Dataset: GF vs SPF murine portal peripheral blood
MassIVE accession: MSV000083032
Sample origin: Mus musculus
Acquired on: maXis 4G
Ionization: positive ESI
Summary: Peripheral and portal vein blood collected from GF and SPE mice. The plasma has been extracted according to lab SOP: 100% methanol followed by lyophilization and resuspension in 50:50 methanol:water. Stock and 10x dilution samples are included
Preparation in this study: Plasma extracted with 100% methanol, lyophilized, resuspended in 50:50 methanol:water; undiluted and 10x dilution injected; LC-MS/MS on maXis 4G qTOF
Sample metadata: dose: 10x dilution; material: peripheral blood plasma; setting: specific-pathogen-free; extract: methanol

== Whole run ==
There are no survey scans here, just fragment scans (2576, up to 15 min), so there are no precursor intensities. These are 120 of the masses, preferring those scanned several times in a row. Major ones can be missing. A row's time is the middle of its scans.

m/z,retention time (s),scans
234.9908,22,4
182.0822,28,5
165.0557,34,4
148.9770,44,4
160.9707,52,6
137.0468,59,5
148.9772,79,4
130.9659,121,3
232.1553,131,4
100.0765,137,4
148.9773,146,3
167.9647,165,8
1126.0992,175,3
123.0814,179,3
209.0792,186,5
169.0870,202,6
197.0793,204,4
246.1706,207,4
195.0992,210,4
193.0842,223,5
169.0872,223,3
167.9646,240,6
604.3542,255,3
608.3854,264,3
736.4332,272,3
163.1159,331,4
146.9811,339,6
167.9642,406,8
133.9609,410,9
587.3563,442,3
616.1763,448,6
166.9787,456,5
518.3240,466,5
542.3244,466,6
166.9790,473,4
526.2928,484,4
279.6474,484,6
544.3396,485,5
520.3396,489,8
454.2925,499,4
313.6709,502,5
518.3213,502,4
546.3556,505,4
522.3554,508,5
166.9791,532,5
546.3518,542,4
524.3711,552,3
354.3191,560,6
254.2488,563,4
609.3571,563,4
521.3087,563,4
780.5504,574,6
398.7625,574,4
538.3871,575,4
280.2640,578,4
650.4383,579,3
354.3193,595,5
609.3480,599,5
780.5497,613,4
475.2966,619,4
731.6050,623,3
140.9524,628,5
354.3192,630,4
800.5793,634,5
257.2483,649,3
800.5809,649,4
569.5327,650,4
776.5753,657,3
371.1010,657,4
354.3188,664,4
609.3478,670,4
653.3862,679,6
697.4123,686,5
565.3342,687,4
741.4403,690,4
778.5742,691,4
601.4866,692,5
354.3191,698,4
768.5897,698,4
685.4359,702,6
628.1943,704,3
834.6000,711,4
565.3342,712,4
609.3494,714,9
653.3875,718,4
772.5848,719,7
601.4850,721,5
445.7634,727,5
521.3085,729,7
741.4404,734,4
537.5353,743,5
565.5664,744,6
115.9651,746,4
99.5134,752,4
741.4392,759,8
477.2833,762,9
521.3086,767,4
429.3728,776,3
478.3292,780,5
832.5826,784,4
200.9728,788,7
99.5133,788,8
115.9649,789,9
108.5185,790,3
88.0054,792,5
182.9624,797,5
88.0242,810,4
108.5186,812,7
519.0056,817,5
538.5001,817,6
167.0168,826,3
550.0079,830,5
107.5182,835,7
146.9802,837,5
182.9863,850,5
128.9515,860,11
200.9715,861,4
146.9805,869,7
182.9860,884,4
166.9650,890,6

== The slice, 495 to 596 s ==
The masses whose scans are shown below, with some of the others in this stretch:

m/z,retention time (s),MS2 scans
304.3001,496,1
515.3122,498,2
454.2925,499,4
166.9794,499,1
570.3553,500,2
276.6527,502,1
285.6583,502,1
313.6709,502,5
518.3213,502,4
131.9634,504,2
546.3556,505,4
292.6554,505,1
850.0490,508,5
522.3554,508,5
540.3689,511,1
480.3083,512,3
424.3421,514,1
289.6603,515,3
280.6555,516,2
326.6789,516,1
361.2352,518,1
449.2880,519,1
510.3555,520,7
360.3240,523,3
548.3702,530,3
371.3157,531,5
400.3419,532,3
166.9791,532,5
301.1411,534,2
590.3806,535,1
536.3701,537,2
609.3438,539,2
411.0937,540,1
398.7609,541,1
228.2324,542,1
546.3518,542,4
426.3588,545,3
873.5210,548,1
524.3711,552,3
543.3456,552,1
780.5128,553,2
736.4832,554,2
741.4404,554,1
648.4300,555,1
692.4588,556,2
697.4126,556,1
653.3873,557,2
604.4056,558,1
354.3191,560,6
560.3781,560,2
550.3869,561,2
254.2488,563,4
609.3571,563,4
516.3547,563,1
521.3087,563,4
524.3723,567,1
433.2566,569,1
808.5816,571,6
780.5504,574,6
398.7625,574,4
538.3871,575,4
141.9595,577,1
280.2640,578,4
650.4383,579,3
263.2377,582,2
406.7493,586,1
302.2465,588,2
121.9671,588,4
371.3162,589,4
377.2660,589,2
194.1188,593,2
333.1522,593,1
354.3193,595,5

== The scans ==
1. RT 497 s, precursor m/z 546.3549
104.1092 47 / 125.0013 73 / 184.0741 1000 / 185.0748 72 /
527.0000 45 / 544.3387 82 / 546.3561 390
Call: Fragments are those of a lysophosphatidylcholine. Mass fits LPC 20:3, C28H52NO7P, as [M+H]+.
Peak formulas, by exact mass:
- 546.3561: precursor
- 184.0741: C5H15NO4P+
- 125.0013: C2H6O4P+

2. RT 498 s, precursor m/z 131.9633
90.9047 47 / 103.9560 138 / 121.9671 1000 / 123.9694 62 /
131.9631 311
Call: Likely inorganic or metal-containing ion. Confidence 0.80.

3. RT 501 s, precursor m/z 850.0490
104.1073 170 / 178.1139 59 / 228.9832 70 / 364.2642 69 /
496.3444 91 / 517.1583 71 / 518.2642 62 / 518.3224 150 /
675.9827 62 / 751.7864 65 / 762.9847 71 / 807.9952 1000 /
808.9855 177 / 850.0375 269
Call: No confident formula. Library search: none.

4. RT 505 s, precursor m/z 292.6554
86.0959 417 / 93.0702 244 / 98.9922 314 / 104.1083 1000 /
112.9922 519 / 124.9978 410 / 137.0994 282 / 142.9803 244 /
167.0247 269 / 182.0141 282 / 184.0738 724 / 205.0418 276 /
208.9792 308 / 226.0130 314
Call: No confident formula. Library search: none.

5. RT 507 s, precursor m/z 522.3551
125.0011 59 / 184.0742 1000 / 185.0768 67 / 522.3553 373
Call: Ion formula C26H53NO7P+; adduct and structure open. Confidence 1.00.
Peak formulas, by exact mass:
- 522.3553: precursor
- 184.0742: C5H15NO4P+
- 125.0011: C2H6O4P+

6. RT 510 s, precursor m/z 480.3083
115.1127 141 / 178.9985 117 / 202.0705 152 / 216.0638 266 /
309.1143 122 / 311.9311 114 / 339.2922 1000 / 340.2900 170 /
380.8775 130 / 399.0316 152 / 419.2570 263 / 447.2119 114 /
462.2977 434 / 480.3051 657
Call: [M+H]+ of LPE 18:1, C23H46NO7P (rule-based lipid annotation). The chain is known only by its carbons and double bonds.
Peak formulas, by exact mass:
- 419.2570: C21H40O6P+ (C2H7NO lost)
- 339.2922: C21H39O3+
- 216.0638: C5H15NO6P+
- 115.1127: C7H15O+

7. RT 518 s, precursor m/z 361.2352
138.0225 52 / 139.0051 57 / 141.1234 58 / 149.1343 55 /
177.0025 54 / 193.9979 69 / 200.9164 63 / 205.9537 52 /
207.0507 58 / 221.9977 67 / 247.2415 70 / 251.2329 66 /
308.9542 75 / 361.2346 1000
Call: No confident formula. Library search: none.

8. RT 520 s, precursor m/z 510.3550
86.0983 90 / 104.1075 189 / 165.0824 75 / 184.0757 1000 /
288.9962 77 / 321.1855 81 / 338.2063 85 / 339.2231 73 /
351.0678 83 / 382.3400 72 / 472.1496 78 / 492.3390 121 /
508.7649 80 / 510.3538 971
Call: LPC 17:0, C25H52NO7P, [M+H]+; lysophosphatidylcholine by its class-specific fragments.
Peak formulas, by exact mass:
- 510.3538: precursor
- 321.1855: C15H30O5P+
- 104.1075: C5H14NO+

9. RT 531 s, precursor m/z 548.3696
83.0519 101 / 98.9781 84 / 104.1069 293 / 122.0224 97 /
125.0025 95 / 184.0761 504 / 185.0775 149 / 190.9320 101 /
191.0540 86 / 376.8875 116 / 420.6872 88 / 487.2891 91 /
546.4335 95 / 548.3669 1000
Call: Fragments are those of a lysophosphatidylcholine. Mass fits LPC 20:2, C28H54NO7P, as [M+H]+. Double-bond position and branching are not determined.
Peak formulas, by exact mass:
- 184.0761: C12H10NO+
- 104.1069: C5H14NO+

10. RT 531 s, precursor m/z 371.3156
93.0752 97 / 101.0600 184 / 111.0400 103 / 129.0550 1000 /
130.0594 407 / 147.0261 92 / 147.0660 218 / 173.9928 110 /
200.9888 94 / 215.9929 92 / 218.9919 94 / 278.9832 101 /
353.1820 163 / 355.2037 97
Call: Ion formula C22H43O4+; adduct and structure open. Confidence 0.96.
Peak formulas, by exact mass:
- 147.0660: C6H11O4+
- 129.0550: C6H9O3+
- 101.0600: C5H9O2+

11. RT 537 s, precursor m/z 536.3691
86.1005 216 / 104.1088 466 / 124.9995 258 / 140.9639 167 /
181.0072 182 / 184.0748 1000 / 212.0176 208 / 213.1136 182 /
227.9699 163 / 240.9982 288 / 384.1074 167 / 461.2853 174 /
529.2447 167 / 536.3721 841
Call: LPC 19:1, C27H54NO7P, [M+H]+; lysophosphatidylcholine by its class-specific fragments.
Peak formulas, by exact mass:
- 536.3721: precursor
- 213.1136: C11H17O4+
- 184.0748: C5H15NO4P+
- 181.0072: C8H6O3P+

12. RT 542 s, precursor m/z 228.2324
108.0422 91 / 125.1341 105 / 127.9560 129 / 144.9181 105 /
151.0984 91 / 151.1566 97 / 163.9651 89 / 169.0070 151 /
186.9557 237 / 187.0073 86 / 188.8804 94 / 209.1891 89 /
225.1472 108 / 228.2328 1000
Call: Tentative composition C14H30NO+.

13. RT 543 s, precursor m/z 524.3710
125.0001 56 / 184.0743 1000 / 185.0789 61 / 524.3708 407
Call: Ion formula C26H55NO7P+; adduct and structure open. Confidence 1.00.
Peak formulas, by exact mass:
- 184.0743: C5H15NO4P+
- 125.0001: C2H6O4P+

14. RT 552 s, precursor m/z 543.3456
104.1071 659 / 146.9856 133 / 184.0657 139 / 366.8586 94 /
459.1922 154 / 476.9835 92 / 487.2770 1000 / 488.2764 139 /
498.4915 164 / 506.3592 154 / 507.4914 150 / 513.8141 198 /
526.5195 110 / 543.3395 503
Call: No confident formula. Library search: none.

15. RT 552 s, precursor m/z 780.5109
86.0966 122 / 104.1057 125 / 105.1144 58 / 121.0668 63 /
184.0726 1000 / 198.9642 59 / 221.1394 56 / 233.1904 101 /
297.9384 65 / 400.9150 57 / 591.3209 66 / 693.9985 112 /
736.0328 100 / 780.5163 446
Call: No confident formula. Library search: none.

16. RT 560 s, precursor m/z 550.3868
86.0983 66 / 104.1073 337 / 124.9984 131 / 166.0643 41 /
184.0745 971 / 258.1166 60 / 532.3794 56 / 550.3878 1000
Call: LPC 20:1, C28H56NO7P, [M+H]+; lysophosphatidylcholine by its class-specific fragments.
Peak formulas, by exact mass:
- 550.3878: precursor
- 532.3794: C28H55NO6P+ (H2O lost)
- 184.0745: C5H15NO4P+
- 166.0643: C5H13NO3P+
- 104.1073: C5H14NO+

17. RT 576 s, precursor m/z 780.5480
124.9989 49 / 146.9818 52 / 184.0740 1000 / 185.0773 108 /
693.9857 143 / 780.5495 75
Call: Ion formula C42H80NNaO8P+; adduct and structure open. Confidence 0.92. Likely class: Glycerophospholipids. This ion alone may not settle the call.
Peak formulas, by exact mass:
- 780.5495: precursor
- 146.9818: C2H5NaO4P+

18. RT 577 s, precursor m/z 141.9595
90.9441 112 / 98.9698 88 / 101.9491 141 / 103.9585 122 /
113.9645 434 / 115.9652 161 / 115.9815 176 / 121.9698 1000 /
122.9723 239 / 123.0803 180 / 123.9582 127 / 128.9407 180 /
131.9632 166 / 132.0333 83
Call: Likely inorganic or metal-containing ion. Confidence 0.65.

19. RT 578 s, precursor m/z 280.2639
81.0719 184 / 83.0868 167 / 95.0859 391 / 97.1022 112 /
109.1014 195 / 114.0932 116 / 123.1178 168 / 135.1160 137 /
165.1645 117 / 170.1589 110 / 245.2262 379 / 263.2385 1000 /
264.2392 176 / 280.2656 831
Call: Ion formula C18H34NO+; adduct and structure open. Confidence 1.00.
Peak formulas, by exact mass:
- 280.2656: precursor
- 263.2385: C18H31O+ (NH3 lost)
- 165.1645: C12H21+
- 123.1178: C9H15+
- 109.1014: C8H13+
- 97.1022: C7H13+
- 95.0859: C7H11+
- 83.0868: C6H11+

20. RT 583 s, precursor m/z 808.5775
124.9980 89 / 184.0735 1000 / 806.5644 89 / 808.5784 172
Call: Tentative composition C44H84NNaO8P+. This ion alone may not settle the call. Confidence 0.65.

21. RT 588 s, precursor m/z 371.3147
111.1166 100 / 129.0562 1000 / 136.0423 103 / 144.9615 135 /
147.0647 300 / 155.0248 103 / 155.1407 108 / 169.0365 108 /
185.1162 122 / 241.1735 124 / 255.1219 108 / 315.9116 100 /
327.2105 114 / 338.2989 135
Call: Tentative composition C22H43O4+.

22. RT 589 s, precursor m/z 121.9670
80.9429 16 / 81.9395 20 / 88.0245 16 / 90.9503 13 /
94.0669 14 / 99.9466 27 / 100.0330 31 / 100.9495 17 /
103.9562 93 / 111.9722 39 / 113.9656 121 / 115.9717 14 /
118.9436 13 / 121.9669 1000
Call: Likely inorganic or metal-containing ion. Confidence 0.80.

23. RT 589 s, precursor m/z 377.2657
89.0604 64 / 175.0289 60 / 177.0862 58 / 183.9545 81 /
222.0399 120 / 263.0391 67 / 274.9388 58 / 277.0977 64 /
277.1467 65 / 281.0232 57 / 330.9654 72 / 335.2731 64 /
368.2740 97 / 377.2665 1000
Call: Ion formula C21H38NaO4+; adduct and structure open. This ion alone may not settle the call.

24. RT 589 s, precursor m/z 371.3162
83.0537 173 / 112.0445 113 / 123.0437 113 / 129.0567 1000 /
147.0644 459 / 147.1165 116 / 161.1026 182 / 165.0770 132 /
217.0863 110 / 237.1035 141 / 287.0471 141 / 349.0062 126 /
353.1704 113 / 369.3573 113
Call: Tentative composition C22H43O4+. This scan alone may not settle the call. Some main peaks are unassigned, so the spectrum may be mixed.

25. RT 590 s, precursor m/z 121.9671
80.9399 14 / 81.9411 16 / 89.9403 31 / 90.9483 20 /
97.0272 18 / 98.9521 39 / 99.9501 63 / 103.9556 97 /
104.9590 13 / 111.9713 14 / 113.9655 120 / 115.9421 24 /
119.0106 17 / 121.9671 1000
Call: Likely inorganic or metal-containing ion. This scan alone may not settle the call. Confidence 0.78.

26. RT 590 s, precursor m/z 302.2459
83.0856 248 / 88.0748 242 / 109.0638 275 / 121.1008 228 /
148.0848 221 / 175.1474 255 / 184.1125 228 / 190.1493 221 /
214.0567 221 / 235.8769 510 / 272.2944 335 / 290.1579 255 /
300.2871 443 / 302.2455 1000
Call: Tentative composition C18H33NNaO+. This ion alone may not settle the call. Some main peaks are unassigned, so the spectrum may be mixed.

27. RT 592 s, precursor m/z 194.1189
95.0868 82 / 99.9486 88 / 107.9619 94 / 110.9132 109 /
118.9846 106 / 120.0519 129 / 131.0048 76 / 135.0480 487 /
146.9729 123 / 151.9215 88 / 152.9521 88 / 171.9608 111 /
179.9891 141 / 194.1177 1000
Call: Tentative composition C11H16NO2+. This scan alone may not settle the call.

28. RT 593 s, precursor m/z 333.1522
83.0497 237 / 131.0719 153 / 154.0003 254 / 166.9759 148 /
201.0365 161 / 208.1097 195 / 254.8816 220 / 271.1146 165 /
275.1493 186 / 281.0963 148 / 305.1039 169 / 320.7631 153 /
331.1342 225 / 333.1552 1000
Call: No confident formula. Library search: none.

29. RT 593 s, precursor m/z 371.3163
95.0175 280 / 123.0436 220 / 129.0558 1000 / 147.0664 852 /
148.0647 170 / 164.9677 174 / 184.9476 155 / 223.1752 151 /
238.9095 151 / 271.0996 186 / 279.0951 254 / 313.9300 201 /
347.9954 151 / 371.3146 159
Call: Tentative composition C22H43O4+. Some main peaks are unassigned, so the spectrum may be mixed.

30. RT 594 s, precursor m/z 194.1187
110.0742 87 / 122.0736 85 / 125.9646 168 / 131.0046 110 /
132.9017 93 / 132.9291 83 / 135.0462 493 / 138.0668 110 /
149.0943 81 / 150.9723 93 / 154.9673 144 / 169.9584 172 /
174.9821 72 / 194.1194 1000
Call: Tentative composition C11H16NO2+. This scan alone may not settle the call.

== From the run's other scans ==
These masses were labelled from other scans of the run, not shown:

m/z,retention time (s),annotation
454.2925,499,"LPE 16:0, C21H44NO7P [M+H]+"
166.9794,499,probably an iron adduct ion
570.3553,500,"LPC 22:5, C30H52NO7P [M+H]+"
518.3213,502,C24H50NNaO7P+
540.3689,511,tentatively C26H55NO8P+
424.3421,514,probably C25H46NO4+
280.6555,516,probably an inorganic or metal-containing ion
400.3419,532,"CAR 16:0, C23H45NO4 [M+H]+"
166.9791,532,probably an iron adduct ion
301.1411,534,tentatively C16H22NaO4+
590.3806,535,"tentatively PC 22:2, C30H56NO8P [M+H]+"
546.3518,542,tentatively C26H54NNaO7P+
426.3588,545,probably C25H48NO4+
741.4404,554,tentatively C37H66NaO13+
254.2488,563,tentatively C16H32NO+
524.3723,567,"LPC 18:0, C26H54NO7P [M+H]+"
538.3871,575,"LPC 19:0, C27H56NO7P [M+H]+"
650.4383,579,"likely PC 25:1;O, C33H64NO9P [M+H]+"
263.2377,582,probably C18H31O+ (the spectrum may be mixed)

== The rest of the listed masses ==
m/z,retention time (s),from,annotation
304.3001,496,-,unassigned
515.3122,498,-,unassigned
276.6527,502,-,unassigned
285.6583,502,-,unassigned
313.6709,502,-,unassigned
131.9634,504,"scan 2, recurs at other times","probably an inorganic or metal-containing ion (perhaps background, or a peak's tail)"
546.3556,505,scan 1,"LPC 20:3, C28H52NO7P [M+H]+"
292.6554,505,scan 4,unassigned
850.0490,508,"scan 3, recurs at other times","unassigned (perhaps background, or a peak's tail)"
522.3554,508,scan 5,C26H53NO7P+
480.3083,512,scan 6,"LPE 18:1, C23H46NO7P [M+H]+"
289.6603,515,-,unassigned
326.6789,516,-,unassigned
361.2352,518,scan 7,unassigned
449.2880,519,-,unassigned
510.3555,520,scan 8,"LPC 17:0, C25H52NO7P [M+H]+"
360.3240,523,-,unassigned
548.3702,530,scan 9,"LPC 20:2, C28H54NO7P [M+H]+"
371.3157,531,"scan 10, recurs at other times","C22H43O4+ (perhaps background, or a peak's tail)"
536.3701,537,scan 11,"LPC 19:1, C27H54NO7P [M+H]+"
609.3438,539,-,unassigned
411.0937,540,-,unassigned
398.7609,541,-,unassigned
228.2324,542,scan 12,tentatively C14H30NO+
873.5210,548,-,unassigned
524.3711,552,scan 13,C26H55NO7P+
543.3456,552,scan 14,unassigned
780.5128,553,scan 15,unassigned
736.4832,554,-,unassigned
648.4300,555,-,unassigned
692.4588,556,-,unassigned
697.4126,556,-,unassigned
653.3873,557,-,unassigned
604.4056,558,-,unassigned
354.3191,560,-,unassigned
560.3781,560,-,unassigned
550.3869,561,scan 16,"LPC 20:1, C28H56NO7P [M+H]+"
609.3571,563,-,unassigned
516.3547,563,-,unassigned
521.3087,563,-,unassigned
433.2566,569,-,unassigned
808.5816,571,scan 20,tentatively C44H84NNaO8P+
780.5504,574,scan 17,probably C42H80NNaO8P+
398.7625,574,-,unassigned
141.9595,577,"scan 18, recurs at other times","probably an inorganic or metal-containing ion (perhaps background, or a peak's tail)"
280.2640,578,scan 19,C18H34NO+
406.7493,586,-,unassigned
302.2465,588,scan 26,tentatively C18H33NNaO+ (the spectrum may be mixed)
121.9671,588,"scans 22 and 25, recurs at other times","probably an inorganic or metal-containing ion (perhaps background, or a peak's tail)"
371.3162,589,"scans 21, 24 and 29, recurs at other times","tentatively C22H43O4+ (perhaps background, or a peak's tail)"
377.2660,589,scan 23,probably C21H38NaO4+
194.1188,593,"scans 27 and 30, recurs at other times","tentatively C11H16NO2+ (perhaps background, or a peak's tail)"
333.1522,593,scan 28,unassigned
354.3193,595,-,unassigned